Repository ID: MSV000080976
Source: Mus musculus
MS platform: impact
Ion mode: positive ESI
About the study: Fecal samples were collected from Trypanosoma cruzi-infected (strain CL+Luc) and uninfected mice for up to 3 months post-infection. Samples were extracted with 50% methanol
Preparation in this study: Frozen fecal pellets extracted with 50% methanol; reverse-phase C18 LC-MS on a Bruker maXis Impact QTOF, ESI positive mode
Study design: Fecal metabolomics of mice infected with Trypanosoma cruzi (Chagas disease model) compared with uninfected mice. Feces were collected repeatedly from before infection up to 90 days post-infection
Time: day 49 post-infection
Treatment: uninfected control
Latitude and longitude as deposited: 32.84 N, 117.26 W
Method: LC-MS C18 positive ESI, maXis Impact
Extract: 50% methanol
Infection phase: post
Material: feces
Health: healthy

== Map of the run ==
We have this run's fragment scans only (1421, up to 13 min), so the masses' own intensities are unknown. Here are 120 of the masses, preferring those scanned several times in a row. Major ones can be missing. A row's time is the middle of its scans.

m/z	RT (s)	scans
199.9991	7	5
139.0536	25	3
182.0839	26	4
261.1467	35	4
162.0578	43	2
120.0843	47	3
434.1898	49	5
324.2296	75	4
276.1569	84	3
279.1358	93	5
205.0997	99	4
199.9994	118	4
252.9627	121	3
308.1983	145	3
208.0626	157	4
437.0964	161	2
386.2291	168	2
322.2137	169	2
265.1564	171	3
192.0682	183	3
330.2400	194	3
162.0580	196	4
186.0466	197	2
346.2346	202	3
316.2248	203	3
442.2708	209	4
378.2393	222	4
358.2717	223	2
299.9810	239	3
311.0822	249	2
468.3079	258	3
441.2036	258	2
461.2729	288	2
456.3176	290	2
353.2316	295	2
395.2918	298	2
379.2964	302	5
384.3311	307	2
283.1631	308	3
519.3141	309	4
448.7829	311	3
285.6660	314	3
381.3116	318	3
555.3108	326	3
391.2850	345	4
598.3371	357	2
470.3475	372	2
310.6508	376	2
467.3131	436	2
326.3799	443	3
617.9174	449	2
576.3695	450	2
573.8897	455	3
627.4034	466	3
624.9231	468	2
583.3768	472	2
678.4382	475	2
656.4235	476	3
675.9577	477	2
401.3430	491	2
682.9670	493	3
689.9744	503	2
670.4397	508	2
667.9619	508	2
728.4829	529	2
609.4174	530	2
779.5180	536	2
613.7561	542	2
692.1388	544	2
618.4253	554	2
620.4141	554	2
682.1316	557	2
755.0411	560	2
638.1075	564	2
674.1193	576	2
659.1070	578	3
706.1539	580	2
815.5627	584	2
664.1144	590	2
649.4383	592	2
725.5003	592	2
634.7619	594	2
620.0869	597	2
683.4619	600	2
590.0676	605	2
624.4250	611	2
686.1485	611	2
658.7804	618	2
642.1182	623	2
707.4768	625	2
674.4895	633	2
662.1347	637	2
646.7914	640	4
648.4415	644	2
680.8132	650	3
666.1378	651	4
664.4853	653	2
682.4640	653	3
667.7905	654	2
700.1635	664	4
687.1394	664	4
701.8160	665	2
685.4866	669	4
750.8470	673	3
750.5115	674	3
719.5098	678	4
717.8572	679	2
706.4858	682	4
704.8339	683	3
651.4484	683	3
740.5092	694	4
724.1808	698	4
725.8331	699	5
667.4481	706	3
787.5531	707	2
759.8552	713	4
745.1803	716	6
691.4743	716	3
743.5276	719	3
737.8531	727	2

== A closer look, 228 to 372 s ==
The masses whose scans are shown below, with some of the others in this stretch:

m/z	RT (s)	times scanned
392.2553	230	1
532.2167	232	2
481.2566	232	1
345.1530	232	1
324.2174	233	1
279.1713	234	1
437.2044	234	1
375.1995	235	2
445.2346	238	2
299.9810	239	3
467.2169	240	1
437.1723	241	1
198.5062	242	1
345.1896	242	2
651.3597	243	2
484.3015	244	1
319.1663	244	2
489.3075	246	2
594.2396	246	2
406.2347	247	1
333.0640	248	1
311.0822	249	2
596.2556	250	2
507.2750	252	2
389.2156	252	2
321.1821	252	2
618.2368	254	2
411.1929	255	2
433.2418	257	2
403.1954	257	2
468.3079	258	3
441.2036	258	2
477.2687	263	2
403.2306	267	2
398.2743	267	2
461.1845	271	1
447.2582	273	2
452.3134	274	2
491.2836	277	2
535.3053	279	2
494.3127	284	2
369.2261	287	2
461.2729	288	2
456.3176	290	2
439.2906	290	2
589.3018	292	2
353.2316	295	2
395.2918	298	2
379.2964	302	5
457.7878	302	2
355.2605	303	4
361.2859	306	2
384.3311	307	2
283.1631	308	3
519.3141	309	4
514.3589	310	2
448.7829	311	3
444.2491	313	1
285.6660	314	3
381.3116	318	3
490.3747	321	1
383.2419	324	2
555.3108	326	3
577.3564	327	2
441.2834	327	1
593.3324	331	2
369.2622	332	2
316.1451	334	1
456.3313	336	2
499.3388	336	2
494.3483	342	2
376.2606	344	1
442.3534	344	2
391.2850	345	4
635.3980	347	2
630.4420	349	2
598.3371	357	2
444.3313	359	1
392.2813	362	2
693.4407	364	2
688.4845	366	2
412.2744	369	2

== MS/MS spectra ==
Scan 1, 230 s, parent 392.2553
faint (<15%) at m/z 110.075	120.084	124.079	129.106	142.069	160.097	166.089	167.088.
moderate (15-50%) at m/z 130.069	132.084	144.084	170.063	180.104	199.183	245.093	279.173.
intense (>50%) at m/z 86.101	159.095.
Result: C21H34N3O4+; most likely C21H33N3O4 as [M+H]+. No structure assigned. Some main peaks are unassigned, so the spectrum may be mixed.

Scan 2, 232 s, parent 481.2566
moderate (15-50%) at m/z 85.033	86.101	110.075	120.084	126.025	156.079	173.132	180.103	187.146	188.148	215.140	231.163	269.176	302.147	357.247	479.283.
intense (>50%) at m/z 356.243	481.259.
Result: C21H41N2O8S+; most likely C21H40N2O8S as [M+H]+. No structure assigned. Class: Fatty Acyls. This scan alone may not settle the call.
Peak formulas, by exact mass: 481.259 C21H41N2O8S+ precursor | 356.243 C19H34NO5+ | 302.147 C14H24NO4S+ | 269.176 C15H25O4+ | 231.163 C12H23O4+ | 215.140 C10H19N2O3+ | 188.148 C10H22NS+ | 187.146 C9H19N2O2+ | 180.103 C10H14NO2+ | 173.132 C8H17N2O2+ | 120.084 C5H14NS+
Ranked candidates for C21H40N2O8S [M+H]+: C[N+](C)(C)CC(CC(=O)[O-])OC(=O)CCCCCCCCCCC(=O)NCCS(=O)(=O)O (in silico), p=0.18 | not listed, p=0.82

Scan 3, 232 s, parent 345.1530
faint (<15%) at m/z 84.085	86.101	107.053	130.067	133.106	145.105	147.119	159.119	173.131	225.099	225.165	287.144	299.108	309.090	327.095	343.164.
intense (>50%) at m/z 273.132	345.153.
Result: No formula scored well. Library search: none.

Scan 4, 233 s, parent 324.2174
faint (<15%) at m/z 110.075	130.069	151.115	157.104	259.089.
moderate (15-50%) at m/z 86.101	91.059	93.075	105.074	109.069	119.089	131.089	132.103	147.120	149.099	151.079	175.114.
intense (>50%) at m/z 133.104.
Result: Best ion formula, uncertain: C18H30NO4+. Some main peaks are unassigned, so the spectrum may be mixed.

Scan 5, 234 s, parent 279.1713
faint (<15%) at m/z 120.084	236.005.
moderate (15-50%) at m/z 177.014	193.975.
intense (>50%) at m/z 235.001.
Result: The ion is C15H23N2O3+. This scan alone may not settle the call. Some main peaks are unassigned, so the spectrum may be mixed.

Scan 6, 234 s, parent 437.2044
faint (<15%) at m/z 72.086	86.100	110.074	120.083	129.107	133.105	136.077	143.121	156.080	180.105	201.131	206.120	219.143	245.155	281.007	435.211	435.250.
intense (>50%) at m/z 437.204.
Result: C23H30N2NaO5+; most likely C23H30N2O5 as [M+Na]+. No structure assigned. This ion alone may not settle the call.
Peak formulas, by exact mass: 437.204 C23H30N2NaO5+ precursor | 206.120 C12H16NO2+ | 201.131 C14H17O+ | 156.080 C9H11NNa+ | 136.077 C8H10NO+ | 120.083 C8H10N+

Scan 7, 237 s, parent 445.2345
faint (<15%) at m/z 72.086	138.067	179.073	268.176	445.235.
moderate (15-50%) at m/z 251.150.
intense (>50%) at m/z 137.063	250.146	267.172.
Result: [M+H]+ of C24H32N2O6; best candidate, uncertain: JBIR-94, COc1cc(CCC(=O)NCCCCNC(=O)CCc2ccc(O)c(OC)c2)ccc1O. Class: Phenols.
Peak formulas, by exact mass: 445.235 C24H33N2O6+ precursor | 267.172 C14H23N2O3+ | 250.146 C14H20NO3+ | 179.073 C10H11O3+
Ranked candidates for C24H32N2O6 [M+H]+: JBIR-94, COc1cc(CCC(=O)NCCCCNC(=O)CCc2ccc(O)c(OC)c2)ccc1O, p=0.69 | not listed, p=0.31

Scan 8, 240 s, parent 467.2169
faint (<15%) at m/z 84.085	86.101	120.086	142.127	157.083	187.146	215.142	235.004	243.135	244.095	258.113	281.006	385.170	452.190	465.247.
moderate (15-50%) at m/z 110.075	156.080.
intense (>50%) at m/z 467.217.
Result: Appears at about the same time as scan 7, and together they fit one molecule, C24H32N2O6, as [M+H]+ there and [M+Na]+ here. So this ion is probably C24H32N2NaO6+.
Peak formulas, by exact mass: 467.217 C24H32N2NaO6+ precursor | 385.170 C22H25O6+ | 244.095 C12H15NNaO3+ | 156.080 C9H11NNa+

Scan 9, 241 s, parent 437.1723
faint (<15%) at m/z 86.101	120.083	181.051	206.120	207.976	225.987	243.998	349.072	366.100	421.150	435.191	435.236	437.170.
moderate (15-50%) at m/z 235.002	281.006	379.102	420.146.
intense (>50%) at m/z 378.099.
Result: Candidate ion formulas, none certain: C22H26N2NaO6+ 0.16. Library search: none.

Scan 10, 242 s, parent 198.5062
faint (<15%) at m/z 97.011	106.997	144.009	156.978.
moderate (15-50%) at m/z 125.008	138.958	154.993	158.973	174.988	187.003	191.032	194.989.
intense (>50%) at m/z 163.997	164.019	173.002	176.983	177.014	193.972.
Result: Reads as inorganic or metal-containing ion. This scan alone may not settle the call.

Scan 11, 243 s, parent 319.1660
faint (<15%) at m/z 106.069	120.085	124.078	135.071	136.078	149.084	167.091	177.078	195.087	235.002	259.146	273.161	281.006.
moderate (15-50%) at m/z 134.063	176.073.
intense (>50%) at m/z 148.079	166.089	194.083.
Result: C17H23N2O4+; most likely C17H22N2O4 as [M+H]+. No structure assigned.
Peak formulas, by exact mass: 259.146 C15H19N2O2+ | 194.083 C10H12NO3+ | 176.073 C10H10NO2+ | 166.089 C9H12NO2+ | 136.078 C8H10NO+ | 124.078 C7H10NO+

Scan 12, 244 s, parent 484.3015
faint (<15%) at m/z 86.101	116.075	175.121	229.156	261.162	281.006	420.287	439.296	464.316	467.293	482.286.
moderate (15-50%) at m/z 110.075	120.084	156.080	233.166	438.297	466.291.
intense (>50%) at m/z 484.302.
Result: Mass differences fit CH2O2 to 438.297, CH2O2 + H2O to 420.287. No formula scored well. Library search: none.

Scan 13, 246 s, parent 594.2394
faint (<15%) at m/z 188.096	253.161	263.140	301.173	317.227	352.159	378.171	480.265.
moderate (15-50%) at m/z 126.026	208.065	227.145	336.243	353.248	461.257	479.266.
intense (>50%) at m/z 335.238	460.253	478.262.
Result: C26H44NO10S2+; most likely C26H43NO10S2 as [M+H]+. No structure assigned. Class: Steroids and steroid derivatives.
Peak formulas, by exact mass: 353.248 C24H33O2+ | 352.159 C18H26NO4S+ | 335.238 C24H31O+ | 317.227 C24H29+ | 253.161 C18H21O+ | 227.145 C16H19O+ | 208.065 C7H14NO4S+
Ranked candidates for C26H43NO10S2 [M+H]+: CC(CCC(=O)NCCS(=O)(=O)O)C1CCC2C3C(=O)CC4CC(OS(=O)(=O)O)CCC4(C)C3CC(O)C12C (in silico), p=0.04 | CC(CCC(=O)NCCS(=O)(=O)O)C1CCC2C3C(OS(=O)(=O)O)CC4CC(=O)CCC4(C)C3CC(O)C12C (in silico), p=0.03 | CC(CCC(=O)NCCS(=O)(=O)O)C1CCC2C3C(O)CC4CC(=O)CCC4(C)C3CC(OS(=O)(=O)O)C12C (in silico), p=0.03 | not listed, p=0.90

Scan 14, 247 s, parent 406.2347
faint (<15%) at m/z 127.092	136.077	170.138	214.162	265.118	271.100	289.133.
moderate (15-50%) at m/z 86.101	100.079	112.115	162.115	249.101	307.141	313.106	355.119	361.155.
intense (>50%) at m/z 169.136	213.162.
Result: C21H32N3O5+; most likely C21H31N3O5 as [M+H]+. No structure assigned. This scan alone may not settle the call.
Peak formulas, by exact mass: 265.118 C13H17N2O4+ | 213.162 C11H21N2O2+ | 169.136 C9H17N2O+ | 162.115 C7H16NO3+ | 136.077 C8H10NO+ | 112.115 C7H14N+

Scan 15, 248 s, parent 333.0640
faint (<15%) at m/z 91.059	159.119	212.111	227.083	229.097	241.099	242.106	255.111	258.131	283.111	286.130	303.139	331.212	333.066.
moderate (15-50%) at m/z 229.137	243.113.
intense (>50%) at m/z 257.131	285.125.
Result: Best ion formula, uncertain: C12H14N4NaO4S+. This scan alone may not settle the call. Some main peaks are unassigned, so the spectrum may be mixed.

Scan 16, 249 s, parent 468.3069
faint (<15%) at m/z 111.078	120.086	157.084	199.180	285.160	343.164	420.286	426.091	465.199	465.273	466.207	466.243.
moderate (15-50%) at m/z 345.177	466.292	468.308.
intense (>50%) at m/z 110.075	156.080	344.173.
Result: Best ion formula, uncertain: C24H42N3O6+. This scan alone may not settle the call.

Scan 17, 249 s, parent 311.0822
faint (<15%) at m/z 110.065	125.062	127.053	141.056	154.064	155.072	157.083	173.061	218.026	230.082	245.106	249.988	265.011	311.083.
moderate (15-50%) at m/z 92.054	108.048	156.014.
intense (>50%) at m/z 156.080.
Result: Likely Sulfadimethoxine, COc1cc(NS(=O)(=O)c2ccc(N)cc2)nc(OC)n1 (C12H14N4O4S, [M+H]+).
Peak formulas, by exact mass: 311.083 C12H15N4O4S+ precursor | 245.106 C12H13N4O2+ | 218.026 C6H8N3O4S+ (*S(=O)(=O)Nc1cc(OC)nc(OC)n1) | 156.014 C6H6NO2S+ (*S(=O)(=O)c1ccc(N)cc1) | 155.072 C8H11O3+ | 141.056 C7H9O3+ | 108.048 C3H10NOS+ | 92.054 C3H10NS+
Ranked candidates for C12H14N4O4S [M+H]+: Sulfadimethoxine, COc1cc(NS(=O)(=O)c2ccc(N)cc2)nc(OC)n1, p=0.79 | sulphamoprine, COc1cc(OC)nc(NS(=O)(=O)c2ccc(N)cc2)n1, p=0.09 | Sulfadoxine, COc1ncnc(NS(=O)(=O)c2ccc(N)cc2)c1OC, p=0.05 | not listed, p=0.07

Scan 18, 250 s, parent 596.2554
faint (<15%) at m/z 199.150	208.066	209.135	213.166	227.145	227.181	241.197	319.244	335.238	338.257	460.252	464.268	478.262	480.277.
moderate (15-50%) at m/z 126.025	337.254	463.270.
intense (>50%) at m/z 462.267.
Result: [M+H]+ of C26H45NO10S2; a weak lead is 3-Sulfocholyltaurine, CC(CCC(=O)NCCS(=O)(=O)O)C1CCC2C3C(O)CC4CC(OS(=O)(=O)O)CCC4(C)C3CC(O)C12C or something close to it.
Peak formulas, by exact mass: 337.254 C24H33O+ | 335.238 C24H31O+ | 319.244 C24H31+ | 241.197 C18H25+ | 227.181 C17H23+ | 227.145 C16H19O+ | 213.166 C16H21+ | 209.135 C16H17+ | 208.066 C7H14NO4S+ | 199.150 C15H19+
Ranked candidates for C26H45NO10S2 [M+H]+: 3-Sulfocholyltaurine, CC(CCC(=O)NCCS(=O)(=O)O)C1CCC2C3C(O)CC4CC(OS(=O)(=O)O)CCC4(C)C3CC(O)C12C, p=0.40 | CC(CCC(=O)NCCS(=O)(=O)O)C1CCC2C3C(OS(=O)(=O)O)CC4CC(O)CCC4(C)C3CC(O)C12C, p=0.13 | CC(CCC(=O)NCCS(=O)(=O)O)C1CCC2C3C(OS(=O)(=O)O)C(O)C4CC(O)CCC4(C)C3CCC12C, p=0.06 | not listed, p=0.41

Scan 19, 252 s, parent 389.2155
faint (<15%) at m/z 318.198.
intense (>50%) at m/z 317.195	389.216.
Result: [M+Na]+ of C17H34O8; best candidate, uncertain: CCCCOCCOCCOCCOCCOCCOCCC(=O)O. This scan alone may not settle the call.
Peak formulas, by exact mass: 389.216 C17H34NaO8+ precursor | 317.195 C14H30NaO6+
Ranked candidates for C17H34O8 [M+Na]+: CCCCOCCOCCOCCOCCOCCOCCC(=O)O, p=0.64 | not listed, p=0.36

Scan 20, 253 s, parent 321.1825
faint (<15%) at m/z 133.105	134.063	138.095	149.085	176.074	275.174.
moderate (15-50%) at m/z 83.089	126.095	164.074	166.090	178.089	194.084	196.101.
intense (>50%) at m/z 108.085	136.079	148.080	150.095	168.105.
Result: Best ion formula, uncertain: C17H25N2O4+. The call may need more than this one scan. Some main peaks are unassigned, so the spectrum may be mixed.

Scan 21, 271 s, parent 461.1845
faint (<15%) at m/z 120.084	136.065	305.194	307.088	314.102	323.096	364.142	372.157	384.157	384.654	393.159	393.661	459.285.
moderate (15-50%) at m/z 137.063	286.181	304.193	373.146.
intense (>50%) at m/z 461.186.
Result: No formula scored well. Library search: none.

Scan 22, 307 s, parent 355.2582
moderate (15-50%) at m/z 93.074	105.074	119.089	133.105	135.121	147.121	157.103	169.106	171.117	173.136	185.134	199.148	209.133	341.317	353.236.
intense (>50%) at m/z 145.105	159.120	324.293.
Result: No formula scored well. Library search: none.

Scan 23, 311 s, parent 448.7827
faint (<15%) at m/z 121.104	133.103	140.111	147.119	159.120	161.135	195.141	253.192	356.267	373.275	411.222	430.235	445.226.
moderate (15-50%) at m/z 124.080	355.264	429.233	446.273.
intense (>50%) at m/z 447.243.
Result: No formula scored well. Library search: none.

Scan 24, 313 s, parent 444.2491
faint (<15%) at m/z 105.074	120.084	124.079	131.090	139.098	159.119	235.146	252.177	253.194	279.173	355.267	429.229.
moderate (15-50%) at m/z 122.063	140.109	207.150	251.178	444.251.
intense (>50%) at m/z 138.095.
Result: Best ion formula, uncertain: C24H39KNO4+. This ion alone may not settle the call. Some main peaks are unassigned, so the spectrum may be mixed.

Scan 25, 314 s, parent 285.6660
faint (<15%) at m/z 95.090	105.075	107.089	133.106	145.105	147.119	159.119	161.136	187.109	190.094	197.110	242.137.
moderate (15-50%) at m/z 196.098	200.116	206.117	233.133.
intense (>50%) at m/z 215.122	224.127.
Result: No formula scored well. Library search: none.

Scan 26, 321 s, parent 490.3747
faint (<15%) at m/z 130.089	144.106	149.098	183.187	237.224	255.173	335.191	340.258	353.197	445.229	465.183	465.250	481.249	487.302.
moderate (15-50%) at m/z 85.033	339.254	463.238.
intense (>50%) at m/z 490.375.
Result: No formula scored well. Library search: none.

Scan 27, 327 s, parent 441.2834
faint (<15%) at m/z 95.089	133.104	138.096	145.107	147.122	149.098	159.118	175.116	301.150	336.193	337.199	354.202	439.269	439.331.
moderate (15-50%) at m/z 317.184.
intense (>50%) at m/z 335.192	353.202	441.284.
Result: Best ion formula, uncertain: C24H41O7+. This ion alone may not settle the call.

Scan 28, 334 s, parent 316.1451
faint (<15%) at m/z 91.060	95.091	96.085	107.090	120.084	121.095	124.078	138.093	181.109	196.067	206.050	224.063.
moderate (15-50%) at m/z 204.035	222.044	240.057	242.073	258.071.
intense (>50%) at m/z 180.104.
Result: Probably not a sample metabolite as such: calcium adduct ion, CaC13H26NO5+.

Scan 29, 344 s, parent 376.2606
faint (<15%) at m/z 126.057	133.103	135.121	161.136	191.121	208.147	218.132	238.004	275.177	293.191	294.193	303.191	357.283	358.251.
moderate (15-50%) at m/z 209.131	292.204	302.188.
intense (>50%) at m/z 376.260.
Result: [M+H]+ of C21H33N3O3; best candidate, uncertain: CC(C)(C)C(=O)Nc1cc(NC(=O)C(C)(C)C)cc(NC(=O)C(C)(C)C)c1.
Peak formulas, by exact mass: 376.260 C21H34N3O3+ precursor | 358.251 C21H32N3O2+ | 302.188 C17H24N3O2+ | 292.204 C16H26N3O2+ | 275.177 C16H23N2O2+ | 218.132 C12H16N3O+ | 209.131 C11H17N2O2+ | 208.147 C11H18N3O+ | 191.121 C11H15N2O+ | 161.136 C12H17+ | 133.103 C10H13+ | 126.057 C6H8NO2+
Ranked candidates for C21H33N3O3 [M+H]+: CC(C)(C)C(=O)Nc1cc(NC(=O)C(C)(C)C)cc(NC(=O)C(C)(C)C)c1, p=0.68 | not listed, p=0.32

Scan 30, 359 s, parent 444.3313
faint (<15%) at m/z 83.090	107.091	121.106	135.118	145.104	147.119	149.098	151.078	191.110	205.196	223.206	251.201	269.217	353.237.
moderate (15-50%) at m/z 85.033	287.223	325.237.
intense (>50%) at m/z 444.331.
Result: No formula scored well. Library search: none.

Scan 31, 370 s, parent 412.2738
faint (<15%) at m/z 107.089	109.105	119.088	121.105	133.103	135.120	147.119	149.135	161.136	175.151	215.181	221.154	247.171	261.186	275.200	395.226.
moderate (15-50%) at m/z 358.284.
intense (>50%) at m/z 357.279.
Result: No formula scored well. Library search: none.

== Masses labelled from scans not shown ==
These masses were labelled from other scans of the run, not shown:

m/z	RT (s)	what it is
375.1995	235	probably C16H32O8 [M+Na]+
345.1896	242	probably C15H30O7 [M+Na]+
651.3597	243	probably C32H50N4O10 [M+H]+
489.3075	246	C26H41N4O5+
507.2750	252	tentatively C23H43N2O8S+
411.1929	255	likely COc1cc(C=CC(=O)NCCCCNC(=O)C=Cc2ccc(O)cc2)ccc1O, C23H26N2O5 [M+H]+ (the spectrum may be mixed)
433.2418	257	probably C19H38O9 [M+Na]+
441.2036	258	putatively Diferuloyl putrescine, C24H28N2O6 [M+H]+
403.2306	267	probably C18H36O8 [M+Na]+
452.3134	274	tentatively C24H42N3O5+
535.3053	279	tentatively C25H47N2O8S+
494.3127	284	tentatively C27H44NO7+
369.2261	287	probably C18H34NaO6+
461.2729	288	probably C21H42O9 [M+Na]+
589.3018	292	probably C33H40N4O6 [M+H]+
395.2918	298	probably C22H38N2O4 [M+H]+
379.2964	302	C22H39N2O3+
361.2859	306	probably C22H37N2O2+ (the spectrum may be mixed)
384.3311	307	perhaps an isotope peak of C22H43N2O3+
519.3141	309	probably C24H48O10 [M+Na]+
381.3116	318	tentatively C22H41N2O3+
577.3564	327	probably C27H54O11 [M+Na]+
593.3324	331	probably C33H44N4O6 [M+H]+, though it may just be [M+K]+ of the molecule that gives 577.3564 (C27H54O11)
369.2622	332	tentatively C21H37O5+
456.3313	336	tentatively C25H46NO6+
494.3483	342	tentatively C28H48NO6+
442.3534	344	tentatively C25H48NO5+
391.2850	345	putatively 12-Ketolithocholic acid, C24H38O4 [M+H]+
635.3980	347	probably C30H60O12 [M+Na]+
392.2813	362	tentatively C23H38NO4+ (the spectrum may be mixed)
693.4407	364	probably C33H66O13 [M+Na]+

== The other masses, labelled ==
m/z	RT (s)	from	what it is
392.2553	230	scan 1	probably C21H33N3O4 [M+H]+ (the spectrum may be mixed)
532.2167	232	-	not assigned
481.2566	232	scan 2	probably C21H40N2O8S [M+H]+
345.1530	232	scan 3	not assigned
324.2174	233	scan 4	tentatively C18H30NO4+ (the spectrum may be mixed)
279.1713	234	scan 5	probably C15H23N2O3+ (the spectrum may be mixed)
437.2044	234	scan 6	probably C23H30N2O5 [M+Na]+
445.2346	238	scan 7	tentatively JBIR-94, C24H32N2O6 [M+H]+
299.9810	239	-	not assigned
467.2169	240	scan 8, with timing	probably [M+Na]+ of the molecule that gives 445.2346 (tentatively JBIR-94)
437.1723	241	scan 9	not assigned
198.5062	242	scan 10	probably an inorganic or metal-containing ion
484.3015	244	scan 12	not assigned
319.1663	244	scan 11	probably C17H22N2O4 [M+H]+
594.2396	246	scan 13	probably C26H43NO10S2 [M+H]+
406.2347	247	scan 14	probably C21H31N3O5 [M+H]+
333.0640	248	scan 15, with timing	probably [M+Na]+ of the molecule that gives 311.0822 (likely Sulfadimethoxine), often an added standard
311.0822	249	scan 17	likely Sulfadimethoxine, C12H14N4O4S [M+H]+, often an added standard
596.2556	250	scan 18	tentatively 3-Sulfocholyltaurine or an isomer, C26H45NO10S2 [M+H]+
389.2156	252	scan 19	tentatively CCCCOCCOCCOCCOCCOCCOCCC(=O)O, C17H34O8 [M+Na]+, usually a lab contaminant
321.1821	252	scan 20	tentatively C17H25N2O4+ (the spectrum may be mixed)
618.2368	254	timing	probably [M+Na]+ of the molecule that gives 596.2556 (tentatively 3-Sulfocholyltaurine or an isomer)
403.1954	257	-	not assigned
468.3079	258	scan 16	tentatively C24H42N3O6+
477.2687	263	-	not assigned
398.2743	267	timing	probably [M+NH4]+ of the molecule that gives 403.2306 (C18H36O8)
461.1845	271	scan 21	not assigned
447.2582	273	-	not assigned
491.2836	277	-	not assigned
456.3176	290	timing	probably [M+NH4]+ of the molecule that gives 461.2729 (C21H42O9)
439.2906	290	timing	probably [M+H]+ of the molecule that gives 461.2729 (C21H42O9)
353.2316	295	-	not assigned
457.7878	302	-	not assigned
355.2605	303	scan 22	not assigned
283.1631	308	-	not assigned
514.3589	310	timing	probably [M+NH4]+ of the molecule that gives 519.3141 (C24H48O10)
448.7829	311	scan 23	not assigned
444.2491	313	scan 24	tentatively C24H39KNO4+ (the spectrum may be mixed)
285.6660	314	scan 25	not assigned
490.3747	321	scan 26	not assigned
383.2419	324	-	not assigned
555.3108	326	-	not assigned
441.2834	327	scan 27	tentatively C24H41O7+
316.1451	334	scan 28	probably a calcium adduct ion
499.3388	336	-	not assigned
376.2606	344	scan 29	tentatively CC(C)(C)C(=O)Nc1cc(NC(=O)C(C)(C)C)cc(NC(=O)C(C)(C)C)c1, C21H33N3O3 [M+H]+, usually a lab contaminant
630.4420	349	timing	probably [M+NH4]+ of the molecule that gives 635.3980 (C30H60O12)
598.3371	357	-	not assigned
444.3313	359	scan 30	not assigned
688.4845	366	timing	probably [M+NH4]+ of the molecule that gives 693.4407 (C33H66O13)
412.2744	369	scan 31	not assigned

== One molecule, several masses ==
- At 238 s, 2 masses probably come from one molecule, tentatively JBIR-94 (C24H32N2O6): 445.2346 [M+H]+ and 467.2169 [M+Na]+.
- At 249 s, 2 masses probably come from one molecule, likely Sulfadimethoxine (C12H14N4O4S), often an added standard: 311.0822 [M+H]+ and 333.0640 [M+Na]+.
- At 250 s, 2 masses probably come from one molecule, tentatively 3-Sulfocholyltaurine or an isomer (C26H45NO10S2): 596.2556 [M+H]+ and 618.2368 [M+Na]+.
- At 267 s, 2 masses probably come from one molecule, C18H36O8: 403.2306 [M+Na]+ and 398.2743 [M+NH4]+.
- At 288 s, 3 masses probably come from one molecule, C21H42O9: 461.2729 [M+Na]+, 439.2906 [M+H]+ and 456.3176 [M+NH4]+.
- At 309 s, 2 masses probably come from one molecule, C24H48O10: 519.3141 [M+Na]+ and 514.3589 [M+NH4]+.
- At 347 s, 2 masses probably come from one molecule, C30H60O12: 635.3980 [M+Na]+ and 630.4420 [M+NH4]+.
- At 364 s, 2 masses probably come from one molecule, C33H66O13: 693.4407 [M+Na]+ and 688.4845 [M+NH4]+.